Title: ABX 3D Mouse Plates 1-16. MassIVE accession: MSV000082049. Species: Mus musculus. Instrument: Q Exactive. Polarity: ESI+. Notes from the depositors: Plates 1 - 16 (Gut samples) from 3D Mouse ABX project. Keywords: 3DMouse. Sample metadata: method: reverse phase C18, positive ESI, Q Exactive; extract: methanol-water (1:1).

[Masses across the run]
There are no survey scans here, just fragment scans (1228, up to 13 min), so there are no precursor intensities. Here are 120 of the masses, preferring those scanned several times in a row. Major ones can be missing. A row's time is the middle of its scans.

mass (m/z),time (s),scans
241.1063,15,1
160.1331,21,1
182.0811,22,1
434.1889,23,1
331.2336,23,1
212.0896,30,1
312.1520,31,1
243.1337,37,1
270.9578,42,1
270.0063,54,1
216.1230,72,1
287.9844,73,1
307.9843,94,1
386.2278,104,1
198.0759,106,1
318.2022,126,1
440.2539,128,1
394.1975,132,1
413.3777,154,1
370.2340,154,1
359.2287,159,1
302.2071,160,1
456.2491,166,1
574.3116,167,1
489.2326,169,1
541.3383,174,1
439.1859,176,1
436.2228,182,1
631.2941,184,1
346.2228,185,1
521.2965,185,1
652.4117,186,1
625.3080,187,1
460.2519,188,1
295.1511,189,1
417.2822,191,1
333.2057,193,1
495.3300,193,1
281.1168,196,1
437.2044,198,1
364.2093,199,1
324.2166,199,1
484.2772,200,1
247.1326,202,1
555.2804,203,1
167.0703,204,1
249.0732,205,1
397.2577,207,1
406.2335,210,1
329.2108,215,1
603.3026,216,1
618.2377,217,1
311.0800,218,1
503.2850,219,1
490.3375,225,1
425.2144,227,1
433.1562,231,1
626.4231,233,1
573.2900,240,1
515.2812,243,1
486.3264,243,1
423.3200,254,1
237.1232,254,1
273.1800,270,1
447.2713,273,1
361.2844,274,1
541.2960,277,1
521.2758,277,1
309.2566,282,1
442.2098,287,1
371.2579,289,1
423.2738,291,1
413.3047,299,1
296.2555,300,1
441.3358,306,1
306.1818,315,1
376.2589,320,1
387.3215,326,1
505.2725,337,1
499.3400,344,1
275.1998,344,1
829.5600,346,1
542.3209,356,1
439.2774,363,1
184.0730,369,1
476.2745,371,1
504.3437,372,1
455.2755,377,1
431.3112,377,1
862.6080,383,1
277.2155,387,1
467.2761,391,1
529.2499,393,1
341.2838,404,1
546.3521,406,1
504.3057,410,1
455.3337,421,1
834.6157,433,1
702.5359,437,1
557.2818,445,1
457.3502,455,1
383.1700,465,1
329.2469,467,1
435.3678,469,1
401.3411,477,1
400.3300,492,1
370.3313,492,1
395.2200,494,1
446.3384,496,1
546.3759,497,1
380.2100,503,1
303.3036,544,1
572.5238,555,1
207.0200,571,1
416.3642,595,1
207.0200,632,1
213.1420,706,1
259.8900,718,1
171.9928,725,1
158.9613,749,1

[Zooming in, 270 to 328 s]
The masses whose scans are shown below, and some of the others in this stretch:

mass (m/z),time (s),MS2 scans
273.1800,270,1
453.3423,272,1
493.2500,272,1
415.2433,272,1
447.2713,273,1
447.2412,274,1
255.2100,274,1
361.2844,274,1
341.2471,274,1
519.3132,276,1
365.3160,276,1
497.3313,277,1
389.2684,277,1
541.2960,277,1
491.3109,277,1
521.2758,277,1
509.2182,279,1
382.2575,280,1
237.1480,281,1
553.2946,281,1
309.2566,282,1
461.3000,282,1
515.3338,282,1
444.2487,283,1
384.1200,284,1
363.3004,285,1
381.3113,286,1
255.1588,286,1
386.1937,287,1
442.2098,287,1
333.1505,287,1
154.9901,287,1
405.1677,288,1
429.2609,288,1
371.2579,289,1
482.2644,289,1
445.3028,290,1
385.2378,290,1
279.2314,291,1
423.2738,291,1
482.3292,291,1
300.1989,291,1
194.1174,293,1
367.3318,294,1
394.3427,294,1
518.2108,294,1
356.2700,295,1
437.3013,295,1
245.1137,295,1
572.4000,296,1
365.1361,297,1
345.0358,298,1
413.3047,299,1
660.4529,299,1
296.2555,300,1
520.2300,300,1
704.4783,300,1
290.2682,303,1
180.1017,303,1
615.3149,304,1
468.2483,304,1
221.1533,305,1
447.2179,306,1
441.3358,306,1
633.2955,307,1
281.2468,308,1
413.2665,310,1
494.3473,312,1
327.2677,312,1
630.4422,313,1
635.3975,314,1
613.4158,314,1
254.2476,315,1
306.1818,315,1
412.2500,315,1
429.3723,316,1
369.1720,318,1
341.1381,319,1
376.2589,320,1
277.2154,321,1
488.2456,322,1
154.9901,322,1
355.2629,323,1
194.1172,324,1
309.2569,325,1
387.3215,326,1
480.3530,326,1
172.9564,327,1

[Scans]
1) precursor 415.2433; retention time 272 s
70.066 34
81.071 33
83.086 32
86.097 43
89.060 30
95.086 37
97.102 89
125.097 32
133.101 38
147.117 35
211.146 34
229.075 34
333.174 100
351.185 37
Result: Small ions: 147.117 C11H15+, 133.101 C10H13+, 125.097 C8H13O+, 97.102 C7H13+, 95.086 C7H11+, 89.060 C4H9O2+, 86.097 C5H12N+, 83.086 C6H11+, 81.071 C6H9+, 70.066 C4H8N+. Possible markers: 89.060 (polyethylene glycol unit), 86.097 (leucine or isoleucine immonium), 70.066 (proline immonium). No formula scored well. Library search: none.

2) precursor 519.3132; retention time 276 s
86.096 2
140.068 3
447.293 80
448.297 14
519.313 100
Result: Tentatively CCCCCCCOCCOCCOCCOCCOCCOCCOCCOCCC(=O)O (C24H48O10, [M+Na]+).
Peaks: 447.293 C21H44NaO8+ (loss of C3H4O2); 519.313 C24H48NaO10+ (precursor)
Possible structures for C24H48O10 [M+Na]+ (probability): CCCCCCCOCCOCCOCCOCCOCCOCCOCCOCCC(=O)O: 0.63; something else: 0.37

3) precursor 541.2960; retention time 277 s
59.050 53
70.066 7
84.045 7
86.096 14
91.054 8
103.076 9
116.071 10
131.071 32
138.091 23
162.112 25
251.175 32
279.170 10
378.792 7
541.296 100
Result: Comes out with scan 2, and together they fit one molecule, C24H48O10, as [M+Na]+ there and [M+2Na-H]+ here. Without that clue: Small ions: 131.071 C6H11O3+, 116.071 C5H10NO2+, 103.076 C5H11O2+, 91.054 C7H7+, 86.096 C5H12N+, 84.045 C4H6NO+, 70.066 C4H8N+, 59.050 C3H7O+. Possible markers: 91.054 (benzyl or tropylium), 86.096 (leucine or isoleucine immonium). Ranked ion formulas (unconfirmed): C23H45N2O12+ 0.39. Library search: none.

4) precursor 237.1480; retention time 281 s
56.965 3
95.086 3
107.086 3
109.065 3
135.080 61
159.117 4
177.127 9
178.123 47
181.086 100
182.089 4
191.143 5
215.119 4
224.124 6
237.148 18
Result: Tentative composition C14H21O3+. Another ion of the same compound would help confirm this.
Peaks: 135.080 C9H11O+; 177.127 C12H17O+ (loss of C2H4O2); 181.086 C10H13O3+ (loss of C4H8); 191.143 C13H19O+ (loss of CH2O2); 237.148 C14H21O3+ (precursor)

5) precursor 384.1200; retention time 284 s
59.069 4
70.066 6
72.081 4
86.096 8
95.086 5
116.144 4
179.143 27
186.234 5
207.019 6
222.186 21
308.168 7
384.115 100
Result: Small ions: 116.144 C7H18N+, 95.086 C7H11+, 86.096 C5H12N+, 72.081 C4H10N+, 70.066 C4H8N+. Possible markers: 86.096 (leucine or isoleucine immonium), 70.066 (proline immonium). No formula scored well. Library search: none.

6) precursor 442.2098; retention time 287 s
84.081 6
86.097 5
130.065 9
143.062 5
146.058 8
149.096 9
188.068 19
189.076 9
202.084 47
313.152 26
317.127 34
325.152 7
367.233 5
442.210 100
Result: Ion C25H29N3NaO3+, likely [M+Na]+ of C25H29N3O3; structure open.
Peaks: 84.081 C5H10N+; 86.097 C5H12N+; 130.065 C9H8N+; 146.058 C7H9NNaO+; 149.096 C10H13O+; 188.068 C9H11NNaO2+; 189.076 C9H12NNaO2+•; 202.084 C10H13NNaO2+; 313.152 C16H22N2NaO3+; 325.152 C17H22N2NaO3+; 442.210 C25H29N3NaO3+ (precursor)

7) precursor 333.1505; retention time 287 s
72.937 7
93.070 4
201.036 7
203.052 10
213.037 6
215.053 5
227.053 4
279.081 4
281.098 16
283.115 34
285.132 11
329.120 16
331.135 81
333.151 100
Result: Small ions: 93.070 C7H9+. Ranked ion formulas (unconfirmed): C19H25O3S+ 0.34. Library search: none.

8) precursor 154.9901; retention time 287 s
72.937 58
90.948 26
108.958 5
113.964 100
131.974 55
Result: Likely inorganic or metal-containing ion.

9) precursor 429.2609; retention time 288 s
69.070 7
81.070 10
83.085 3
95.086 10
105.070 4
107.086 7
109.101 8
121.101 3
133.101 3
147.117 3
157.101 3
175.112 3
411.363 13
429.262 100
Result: Small ions: 157.101 C12H13+, 147.117 C11H15+, 133.101 C10H13+, 121.101 C9H13+, 109.101 C8H13+, 107.086 C8H11+, 105.070 C8H9+, 95.086 C7H11+, 83.085 C6H11+, 81.070 C6H9+, 69.070 C5H9+. No formula scored well. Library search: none.

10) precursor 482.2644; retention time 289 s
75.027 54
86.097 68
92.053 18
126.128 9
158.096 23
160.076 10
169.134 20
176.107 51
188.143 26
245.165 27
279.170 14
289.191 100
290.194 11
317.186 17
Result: Small ions: 158.096 C11H12N+, 126.128 C8H16N+, 86.097 C5H12N+. Possible markers: 86.097 (leucine or isoleucine immonium). No formula scored well. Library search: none.

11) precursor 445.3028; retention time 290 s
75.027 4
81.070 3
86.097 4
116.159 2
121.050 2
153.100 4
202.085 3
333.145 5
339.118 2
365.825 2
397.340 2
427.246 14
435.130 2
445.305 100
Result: Small ions: 86.097 C5H12N+, 81.070 C6H9+. Possible markers: 86.097 (leucine or isoleucine immonium). No formula scored well. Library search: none.

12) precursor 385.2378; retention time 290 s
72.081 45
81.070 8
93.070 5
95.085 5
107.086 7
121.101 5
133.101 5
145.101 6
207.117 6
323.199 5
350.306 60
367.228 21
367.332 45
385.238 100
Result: Neutral losses: H2O to 367.228. Small ions: 145.101 C11H13+, 133.101 C10H13+, 121.101 C9H13+, 107.086 C8H11+, 95.085 C7H11+, 93.070 C7H9+, 81.070 C6H9+, 72.081 C4H10N+. No formula scored well. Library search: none.

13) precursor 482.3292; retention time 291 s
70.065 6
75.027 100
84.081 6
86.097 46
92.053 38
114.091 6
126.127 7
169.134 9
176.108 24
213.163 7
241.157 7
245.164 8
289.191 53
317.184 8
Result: Tentatively CSCCNC(=O)CCC(C)C1CCC2C3C(O)C(O)C4CC(O)CCC4(C)C3CCC12C (C27H47NO4S, [M+H]+).
Peaks: 70.065 C4H8N+; 75.027 C3H7S+; 84.081 C5H10N+; 86.097 C5H12N+; 92.053 C3H10NS+; 114.091 C6H12NO+; 126.127 C8H16N+; 176.108 C11H14NO+; 213.163 C16H21+
Possible structures for C27H47NO4S [M+H]+ (probability): CSCCNC(=O)CCC(C)C1CCC2C3C(O)C(O)C4CC(O)CCC4(C)C3CCC12C: 0.65; CSCCNC(=O)CCC(C)C1CCC2C3C(O)CC4CC(O)CCC4(C)C3CC(O)C12C: 0.06; something else: 0.29

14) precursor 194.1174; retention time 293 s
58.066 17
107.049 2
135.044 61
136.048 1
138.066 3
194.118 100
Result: Tentatively (4-carboxyphenyl)methyl-trimethylazanium, C[N+](C)(C)Cc1ccc(C(=O)O)cc1 (C11H16NO2, [M]+).
Peaks: 58.066 C3H8N+; 135.044 C8H7O2+ (loss of C3H9N); 194.118 C11H16NO2+ (precursor)
Possible structures for C11H16NO2 [M]+ (probability): (4-carboxyphenyl)methyl-trimethylazanium, C[N+](C)(C)Cc1ccc(C(=O)O)cc1: 0.57; (3-carboxyphenyl)methyl-trimethylazanium, C[N+](C)(C)Cc1cccc(C(=O)O)c1: 0.06; something else: 0.37

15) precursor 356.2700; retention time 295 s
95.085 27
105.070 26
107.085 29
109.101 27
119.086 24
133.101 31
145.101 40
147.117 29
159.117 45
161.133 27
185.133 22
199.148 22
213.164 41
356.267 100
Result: Small ions: 161.133 C12H17+, 159.117 C12H15+, 147.117 C11H15+, 145.101 C11H13+, 133.101 C10H13+, 119.086 C9H11+, 109.101 C8H13+, 107.085 C8H11+, 105.070 C8H9+, 95.085 C7H11+. Ranked ion formulas (unconfirmed): C22H34N3O+ 0.26. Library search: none.

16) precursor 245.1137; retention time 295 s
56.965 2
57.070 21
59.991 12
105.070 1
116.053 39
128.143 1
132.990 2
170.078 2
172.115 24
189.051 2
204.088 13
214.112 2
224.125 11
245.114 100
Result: Tentative composition C11H21N2S2+.
Peaks: 57.070 C4H9+; 59.991 CH2NS+; 116.053 C5H10NS+; 132.990 C3H5N2S2+; 172.115 C9H18NS+ (loss of C2H3NS); 189.051 C7H13N2S2+ (loss of C4H8); 204.088 C9H18NS2+ (loss of C2H3N); 245.114 C11H21N2S2+ (precursor)

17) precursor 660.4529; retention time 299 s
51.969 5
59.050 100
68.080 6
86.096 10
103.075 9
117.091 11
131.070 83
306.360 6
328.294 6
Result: Ranked ion formulas (unconfirmed): C31H66NO13+ 0.51. If C31H66NO13+: peaks explained: 131.070 C6H11O3+, 117.091 C6H13O2+, 103.075 C5H11O2+, 59.050 C3H7O+. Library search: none.

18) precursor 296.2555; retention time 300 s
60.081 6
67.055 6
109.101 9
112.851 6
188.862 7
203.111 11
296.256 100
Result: Likely inorganic or metal-containing ion. A better scan would help confirm this.

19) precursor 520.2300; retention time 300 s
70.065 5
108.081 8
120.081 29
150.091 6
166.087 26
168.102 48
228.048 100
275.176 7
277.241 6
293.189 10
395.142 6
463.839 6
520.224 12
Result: Ranked ion formulas (unconfirmed): C28H35NNaO7+ 0.59. The first would be C28H35NO7 as [M+Na]+. If C28H35NNaO7+: fragments: 228.048 C7H11NNaO6+, 168.102 C9H14NO2+, 166.087 C9H12NO2+, 150.091 C9H12NO+, 120.081 C8H10N+, 108.081 C7H10N+, 70.065 C4H8N+. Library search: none.

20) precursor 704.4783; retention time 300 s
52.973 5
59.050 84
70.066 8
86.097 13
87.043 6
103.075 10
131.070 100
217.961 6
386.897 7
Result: Ranked ion formulas (unconfirmed): C33H70NO14+ 0.53. If C33H70NO14+: peaks explained: 131.070 C6H11O3+, 103.075 C5H11O2+, 87.043 C4H7O2+, 59.050 C3H7O+. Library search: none.

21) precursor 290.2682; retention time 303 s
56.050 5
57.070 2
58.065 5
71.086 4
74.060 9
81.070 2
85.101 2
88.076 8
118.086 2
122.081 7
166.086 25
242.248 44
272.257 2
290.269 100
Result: Ion C16H36NO3+, likely [M+H]+ of C16H35NO3; structure open. Likely class: Organonitrogen compounds.
Peaks: 56.050 C3H6N+; 57.070 C4H9+; 58.065 C3H8N+; 71.086 C5H11+; 74.060 C3H8NO+; 85.101 C6H13+; 88.076 C4H10NO+; 118.086 C5H12NO2+; 122.081 C4H12NO3+; 242.248 C15H32NO+ (loss of CH4O2); 290.269 C16H36NO3+ (precursor)
Possible structures for C16H35NO3 [M+H]+ (probability): N,N-bis(2-hydroxyethyl)dodecan-1-amine oxide, CCCCCCCCCCCC[N+]([O-])(CCO)CCO: 0.49; something else: 0.51

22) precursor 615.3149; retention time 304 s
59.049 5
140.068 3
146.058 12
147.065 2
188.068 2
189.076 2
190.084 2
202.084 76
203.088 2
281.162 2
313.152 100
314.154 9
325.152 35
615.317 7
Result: Likely Urobilinogen, CCC1=C(C)C(Cc2[nH]c(Cc3[nH]c(CC4NC(=O)C(C)=C4CC)c(C)c3CCC(=O)O)c(CCC(=O)O)c2C)NC1=O (C33H44N4O6, [M+Na]+). Likely class: Tetrapyrroles and derivatives.
Peaks: 59.049 C3H7O+; 146.058 C7H9NNaO+; 202.084 C10H13NNaO2+; 615.317 C33H44N4NaO6+ (precursor)
Possible structures for C33H44N4O6 [M+Na]+ (probability): Urobilinogen, CCC1=C(C)C(Cc2[nH]c(Cc3[nH]c(CC4NC(=O)C(C)=C4CC)c(C)c3CCC(=O)O)c(CCC(=O)O)c2C)NC1=O: 0.73; CCC1=C(C)C(Cc2[nH]c(Cc3[nH]c(CC4NC(=O)C(CC)=C4C)c(C)c3CCC(=O)O)c(CCC(=O)O)c2C)NC1=O: 0.08; something else: 0.19

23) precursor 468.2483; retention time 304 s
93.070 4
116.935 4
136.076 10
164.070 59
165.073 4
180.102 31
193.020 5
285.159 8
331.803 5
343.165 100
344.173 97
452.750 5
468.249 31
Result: Ranked ion formulas (unconfirmed): C26H34N3O5+ 0.69. The first would be C26H33N3O5 as [M+H]+. If C26H34N3O5+: fragment formulas: 343.165 C19H23N2O4+, 285.159 C17H21N2O2+, 180.102 C10H14NO2+, 164.070 C9H10NO2+, 136.076 C8H10NO+, 93.070 C7H9+. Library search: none.

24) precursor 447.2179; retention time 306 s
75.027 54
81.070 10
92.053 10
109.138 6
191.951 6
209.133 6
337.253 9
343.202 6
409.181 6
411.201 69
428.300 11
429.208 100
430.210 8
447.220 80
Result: Neutral losses: H2O to 429.208. Small ions: 81.070 C6H9+. Ranked ion formulas (unconfirmed): C25H35O5S+ 0.13. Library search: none.

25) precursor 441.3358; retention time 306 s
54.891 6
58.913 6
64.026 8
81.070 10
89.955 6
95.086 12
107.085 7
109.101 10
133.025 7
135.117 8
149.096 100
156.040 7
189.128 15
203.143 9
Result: Tentative composition C29H45O3+. A better scan would help confirm this.
Peaks: 81.070 C6H9+; 95.086 C7H11+; 107.085 C8H11+; 109.101 C8H13+; 135.117 C10H15+; 149.096 C10H13O+; 189.128 C13H17O+; 203.143 C14H19O+

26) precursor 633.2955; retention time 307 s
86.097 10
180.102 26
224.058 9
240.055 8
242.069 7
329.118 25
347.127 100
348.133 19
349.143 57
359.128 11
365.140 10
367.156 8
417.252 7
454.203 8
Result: Small ions: 86.097 C5H12N+. Ranked ion formulas (unconfirmed): C39H41N2O6+ 0.09. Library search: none.

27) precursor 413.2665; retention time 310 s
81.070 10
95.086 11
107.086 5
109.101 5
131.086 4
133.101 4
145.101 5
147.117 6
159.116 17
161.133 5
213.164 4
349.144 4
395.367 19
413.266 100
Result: Ion C24H38NaO4+, likely [M+Na]+ of C24H38O4; structure open. A better scan would help confirm this.
Peaks: 81.070 C6H9+; 95.086 C7H11+; 107.086 C8H11+; 109.101 C8H13+; 131.086 C10H11+; 133.101 C10H13+; 145.101 C11H13+; 147.117 C11H15+; 159.116 C12H15+; 161.133 C12H17+; 213.164 C16H21+; 413.266 C24H38NaO4+ (precursor)
Possible structures for C24H38O4 [M+Na]+ (probability): 3a,7k-chenodeoxy-cholic-acid, CC(CCC(=O)O)C1CCC2C3C(=O)CC4CC(O)CCC4(C)C3CCC12C: 0.15; 3beta,6beta-Dihydroxychol-4-en-24-oic Acid, CC(CCC(=O)O)C1CCC2C3CC(O)C4=CC(O)CCC4(C)C3CCC12C: 0.14; 3alpha,12beta-Dihydroxy-5beta-chol-9(11)-en-24-oic Acid, CC(CCC(=O)O)C1CCC2C3CCC4CC(O)CCC4(C)C3=CC(O)C12C: 0.06; something else: 0.65

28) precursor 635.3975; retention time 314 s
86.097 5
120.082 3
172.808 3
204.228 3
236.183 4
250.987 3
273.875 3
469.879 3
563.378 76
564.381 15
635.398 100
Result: Ion C30H60NaO12+, likely [M+Na]+ of C30H60O12; structure open. Another ion of the same compound would help confirm this.

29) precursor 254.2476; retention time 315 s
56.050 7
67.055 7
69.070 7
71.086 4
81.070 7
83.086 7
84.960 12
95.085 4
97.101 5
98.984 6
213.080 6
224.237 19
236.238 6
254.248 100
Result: Ion C16H32NO+, likely [M+H]+ of C16H31NO; structure open.
Peaks: 56.050 C3H6N+; 67.055 C5H7+; 69.070 C5H9+; 71.086 C5H11+; 81.070 C6H9+; 83.086 C6H11+; 95.085 C7H11+; 97.101 C7H13+; 224.237 C15H30N+ (loss of CH2O); 236.238 C16H30N+ (loss of H2O); 254.248 C16H32NO+ (precursor)

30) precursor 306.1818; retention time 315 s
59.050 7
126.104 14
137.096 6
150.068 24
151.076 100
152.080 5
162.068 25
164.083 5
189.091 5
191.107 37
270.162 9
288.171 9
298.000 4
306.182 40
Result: Small ions: 59.050 C3H7O+. Ranked ion formulas (unconfirmed): C14H29NO4P+ 0.20; C16H24N3O3+ 0.17. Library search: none.

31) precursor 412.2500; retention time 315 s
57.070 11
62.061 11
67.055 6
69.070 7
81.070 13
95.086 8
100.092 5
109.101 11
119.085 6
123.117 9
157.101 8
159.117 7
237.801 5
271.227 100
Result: Small ions: 159.117 C12H15+, 157.101 C12H13+, 123.117 C9H15+, 119.085 C9H11+, 109.101 C8H13+, 95.086 C7H11+, 81.070 C6H9+, 69.070 C5H9+, 67.055 C5H7+, 62.061 C2H8NO+, 57.070 C4H9+. Ranked ion formulas (unconfirmed): C22H38NO4S+ 0.27. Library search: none.

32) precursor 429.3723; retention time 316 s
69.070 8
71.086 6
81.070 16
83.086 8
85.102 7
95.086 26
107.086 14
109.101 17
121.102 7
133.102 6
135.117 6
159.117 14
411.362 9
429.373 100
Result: Tentatively CCC(CCC(C)C1CCC2C3C(=O)C=C4CC(O)CCC4(C)C3CCC12C)C(C)C or a related isomer (C29H48O2, [M+H]+).
Peaks: 69.070 C5H9+; 71.086 C5H11+; 81.070 C6H9+; 83.086 C6H11+; 85.102 C6H13+; 95.086 C7H11+; 107.086 C8H11+; 109.101 C8H13+; 121.102 C9H13+; 133.102 C10H13+; 135.117 C10H15+; 159.117 C12H15+; 411.362 C29H47O+ (loss of H2O); 429.373 C29H49O2+ (precursor)
Possible structures for C29H48O2 [M+H]+ (probability): CCC(CCC(C)C1CCC2C3C(=O)C=C4CC(O)CCC4(C)C3CCC12C)C(C)C: 0.27; Stigmastane-3,6-dione, CCC(CCC(C)C1CCC2C3CC(=O)C4CC(=O)CCC4(C)C3CCC12C)C(C)C: 0.08; CCC(CCC(C)C1CCC2C3C(C=O)=C4CC(O)CCC4(C)C3CCC12C)C(C)C: 0.04; CCC(CCC(C)C1CCC2C3C(=O)C(=O)C4CCCCC4(C)C3CCC12C)C(C)C: 0.03; something else: 0.58

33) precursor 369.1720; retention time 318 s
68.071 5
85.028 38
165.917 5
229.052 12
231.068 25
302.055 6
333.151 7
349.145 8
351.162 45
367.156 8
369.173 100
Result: Probably not a sample metabolite as such: iron adduct ion, FeC18H33O4+.

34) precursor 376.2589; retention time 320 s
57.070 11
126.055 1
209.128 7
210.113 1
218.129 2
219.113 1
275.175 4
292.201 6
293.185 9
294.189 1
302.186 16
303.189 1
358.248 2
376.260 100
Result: Likely CC(C)(C)C(=O)Nc1cc(NC(=O)C(C)(C)C)cc(NC(=O)C(C)(C)C)c1 (C21H33N3O3, [M+H]+).
Peaks: 57.070 C4H9+; 126.055 C6H8NO2+; 209.128 C11H17N2O2+; 210.113 C11H16NO3+; 218.129 C12H16N3O+; 219.113 C12H15N2O2+; 275.175 C16H23N2O2+; 292.201 C16H26N3O2+ (loss of C5H8O); 293.185 C16H25N2O3+ (loss of C5H9N); 302.186 C17H24N3O2+ (loss of C4H10O); 358.248 C21H32N3O2+ (loss of H2O); 376.260 C21H34N3O3+ (precursor)
Possible structures for C21H33N3O3 [M+H]+ (probability): CC(C)(C)C(=O)Nc1cc(NC(=O)C(C)(C)C)cc(NC(=O)C(C)(C)C)c1: 0.76; something else: 0.24

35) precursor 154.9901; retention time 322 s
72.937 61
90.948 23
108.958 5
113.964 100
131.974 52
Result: Likely inorganic or metal-containing ion.

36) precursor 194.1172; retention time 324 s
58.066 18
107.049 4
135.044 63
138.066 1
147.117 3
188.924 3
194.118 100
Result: Tentatively (4-carboxyphenyl)methyl-trimethylazanium, C[N+](C)(C)Cc1ccc(C(=O)O)cc1 (C11H16NO2, [M]+).
Peaks: 58.066 C3H8N+; 107.049 C7H7O+ (loss of C4H9NO); 135.044 C8H7O2+ (loss of C3H9N); 194.118 C11H16NO2+ (precursor)
Possible structures for C11H16NO2 [M]+ (probability): (4-carboxyphenyl)methyl-trimethylazanium, C[N+](C)(C)Cc1ccc(C(=O)O)cc1: 0.58; (3-carboxyphenyl)methyl-trimethylazanium, C[N+](C)(C)Cc1cccc(C(=O)O)c1: 0.06; something else: 0.36

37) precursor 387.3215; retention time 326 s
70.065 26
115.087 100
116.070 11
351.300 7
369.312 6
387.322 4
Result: Tentatively 3-hydroxyhexadecanoyl ornithine, CCCCCCCCCCCCCC(O)CC(=O)NC(CCCN)C(=O)O or a related isomer (C21H42N2O4, [M+H]+). Likely class: Carboxylic acids and derivatives.
Peaks: 70.065 C4H8N+; 115.087 C5H11N2O+; 116.070 C5H10NO2+; 351.300 C21H39N2O2+ (loss of 2 H2O); 369.312 C21H41N2O3+ (loss of H2O); 387.322 C21H43N2O4+ (precursor)

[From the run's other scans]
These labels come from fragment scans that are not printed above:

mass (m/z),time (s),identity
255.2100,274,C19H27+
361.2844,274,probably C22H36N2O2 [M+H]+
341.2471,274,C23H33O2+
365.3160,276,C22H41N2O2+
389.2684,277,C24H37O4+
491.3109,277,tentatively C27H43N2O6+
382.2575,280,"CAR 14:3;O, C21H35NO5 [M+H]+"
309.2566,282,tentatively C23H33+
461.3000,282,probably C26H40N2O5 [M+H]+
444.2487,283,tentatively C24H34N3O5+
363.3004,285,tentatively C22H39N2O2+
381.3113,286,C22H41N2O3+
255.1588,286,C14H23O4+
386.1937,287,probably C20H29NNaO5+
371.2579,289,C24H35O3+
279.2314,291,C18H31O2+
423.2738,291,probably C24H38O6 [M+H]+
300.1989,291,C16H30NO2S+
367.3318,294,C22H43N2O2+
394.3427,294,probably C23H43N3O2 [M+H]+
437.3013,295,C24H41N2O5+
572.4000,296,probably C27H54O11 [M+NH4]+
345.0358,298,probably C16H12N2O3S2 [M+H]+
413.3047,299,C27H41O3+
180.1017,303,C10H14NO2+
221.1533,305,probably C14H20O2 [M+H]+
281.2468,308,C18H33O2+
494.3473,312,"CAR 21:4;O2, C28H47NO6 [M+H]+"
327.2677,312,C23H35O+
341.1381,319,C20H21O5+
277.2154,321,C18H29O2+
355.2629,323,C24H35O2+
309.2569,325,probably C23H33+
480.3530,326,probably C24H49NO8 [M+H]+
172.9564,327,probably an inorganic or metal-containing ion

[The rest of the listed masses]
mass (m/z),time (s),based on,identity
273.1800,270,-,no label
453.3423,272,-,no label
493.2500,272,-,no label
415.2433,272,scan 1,no label
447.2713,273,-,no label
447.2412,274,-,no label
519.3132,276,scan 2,"tentatively CCCCCCCOCCOCCOCCOCCOCCOCCOCCOCCC(=O)O, C24H48O10 [M+Na]+, usually a lab contaminant"
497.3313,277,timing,"probably [M+H]+ of the molecule that gives 519.3132 (tentatively CCCCCCCOCCOCCOCCOCCOCCOCCOCCOCCC(=O)O), usually a lab contaminant"
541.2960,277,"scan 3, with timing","probably [M+2Na-H]+ of the molecule that gives 519.3132 (tentatively CCCCCCCOCCOCCOCCOCCOCCOCCOCCOCCC(=O)O), usually a lab contaminant"
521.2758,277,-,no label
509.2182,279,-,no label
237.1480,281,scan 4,tentatively C14H21O3+
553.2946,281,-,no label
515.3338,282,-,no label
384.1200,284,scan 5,no label
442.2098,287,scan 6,probably C25H29N3O3 [M+Na]+
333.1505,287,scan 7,no label
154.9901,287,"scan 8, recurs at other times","probably an inorganic or metal-containing ion (perhaps background, or a peak's tail)"
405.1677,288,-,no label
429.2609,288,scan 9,no label
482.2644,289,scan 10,no label
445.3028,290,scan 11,no label
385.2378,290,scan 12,no label
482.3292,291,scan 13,"tentatively CSCCNC(=O)CCC(C)C1CCC2C3C(O)C(O)C4CC(O)CCC4(C)C3CCC12C, C27H47NO4S [M+H]+"
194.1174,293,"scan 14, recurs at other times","tentatively (4-carboxyphenyl)methyl-trimethylazanium, C11H16NO2 [M]+, usually a lab contaminant (perhaps background, or a peak's tail)"
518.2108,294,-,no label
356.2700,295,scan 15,no label
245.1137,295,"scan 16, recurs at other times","tentatively C11H21N2S2+ (perhaps background, or a peak's tail)"
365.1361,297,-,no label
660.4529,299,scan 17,no label
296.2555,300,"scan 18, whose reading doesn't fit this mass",no label
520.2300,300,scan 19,no label
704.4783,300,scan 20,no label
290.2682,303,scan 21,probably C16H35NO3 [M+H]+
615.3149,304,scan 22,"likely Urobilinogen, C33H44N4O6 [M+Na]+"
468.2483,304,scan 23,no label
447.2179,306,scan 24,no label
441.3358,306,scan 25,tentatively C29H45O3+
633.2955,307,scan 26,no label
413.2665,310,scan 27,probably C24H38O4 [M+Na]+
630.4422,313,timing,probably [M+NH4]+ of the molecule that gives 635.3975 (C30H60O12)
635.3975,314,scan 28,probably C30H60O12 [M+Na]+
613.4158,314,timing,probably [M+H]+ of the molecule that gives 635.3975 (C30H60O12)
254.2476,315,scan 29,probably C16H31NO [M+H]+
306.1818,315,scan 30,no label
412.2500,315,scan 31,no label
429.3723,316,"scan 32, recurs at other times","tentatively CCC(CCC(C)C1CCC2C3C(=O)C=C4CC(O)CCC4(C)C3CCC12C)C(C)C or an isomer, C29H48O2 [M+H]+ (perhaps background, or a peak's tail)"
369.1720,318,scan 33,probably an iron adduct ion
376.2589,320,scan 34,"likely CC(C)(C)C(=O)Nc1cc(NC(=O)C(C)(C)C)cc(NC(=O)C(C)(C)C)c1, C21H33N3O3 [M+H]+, usually a lab contaminant"
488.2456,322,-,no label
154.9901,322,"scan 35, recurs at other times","probably an inorganic or metal-containing ion (perhaps background, or a peak's tail)"
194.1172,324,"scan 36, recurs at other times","tentatively (4-carboxyphenyl)methyl-trimethylazanium, C11H16NO2 [M]+, usually a lab contaminant (perhaps background, or a peak's tail)"
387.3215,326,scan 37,"tentatively 3-hydroxyhexadecanoyl ornithine or an isomer, C21H42N2O4 [M+H]+"

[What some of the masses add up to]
- At 276 s, 3 masses probably come from one molecule, tentatively CCCCCCCOCCOCCOCCOCCOCCOCCOCCOCCC(=O)O (C24H48O10), usually a lab contaminant: 519.3132 [M+Na]+, 497.3313 [M+H]+ and 541.2960 [M+2Na-H]+.
- At 314 s, 3 masses probably come from one molecule, C30H60O12: 635.3975 [M+Na]+, 613.4158 [M+H]+ and 630.4422 [M+NH4]+.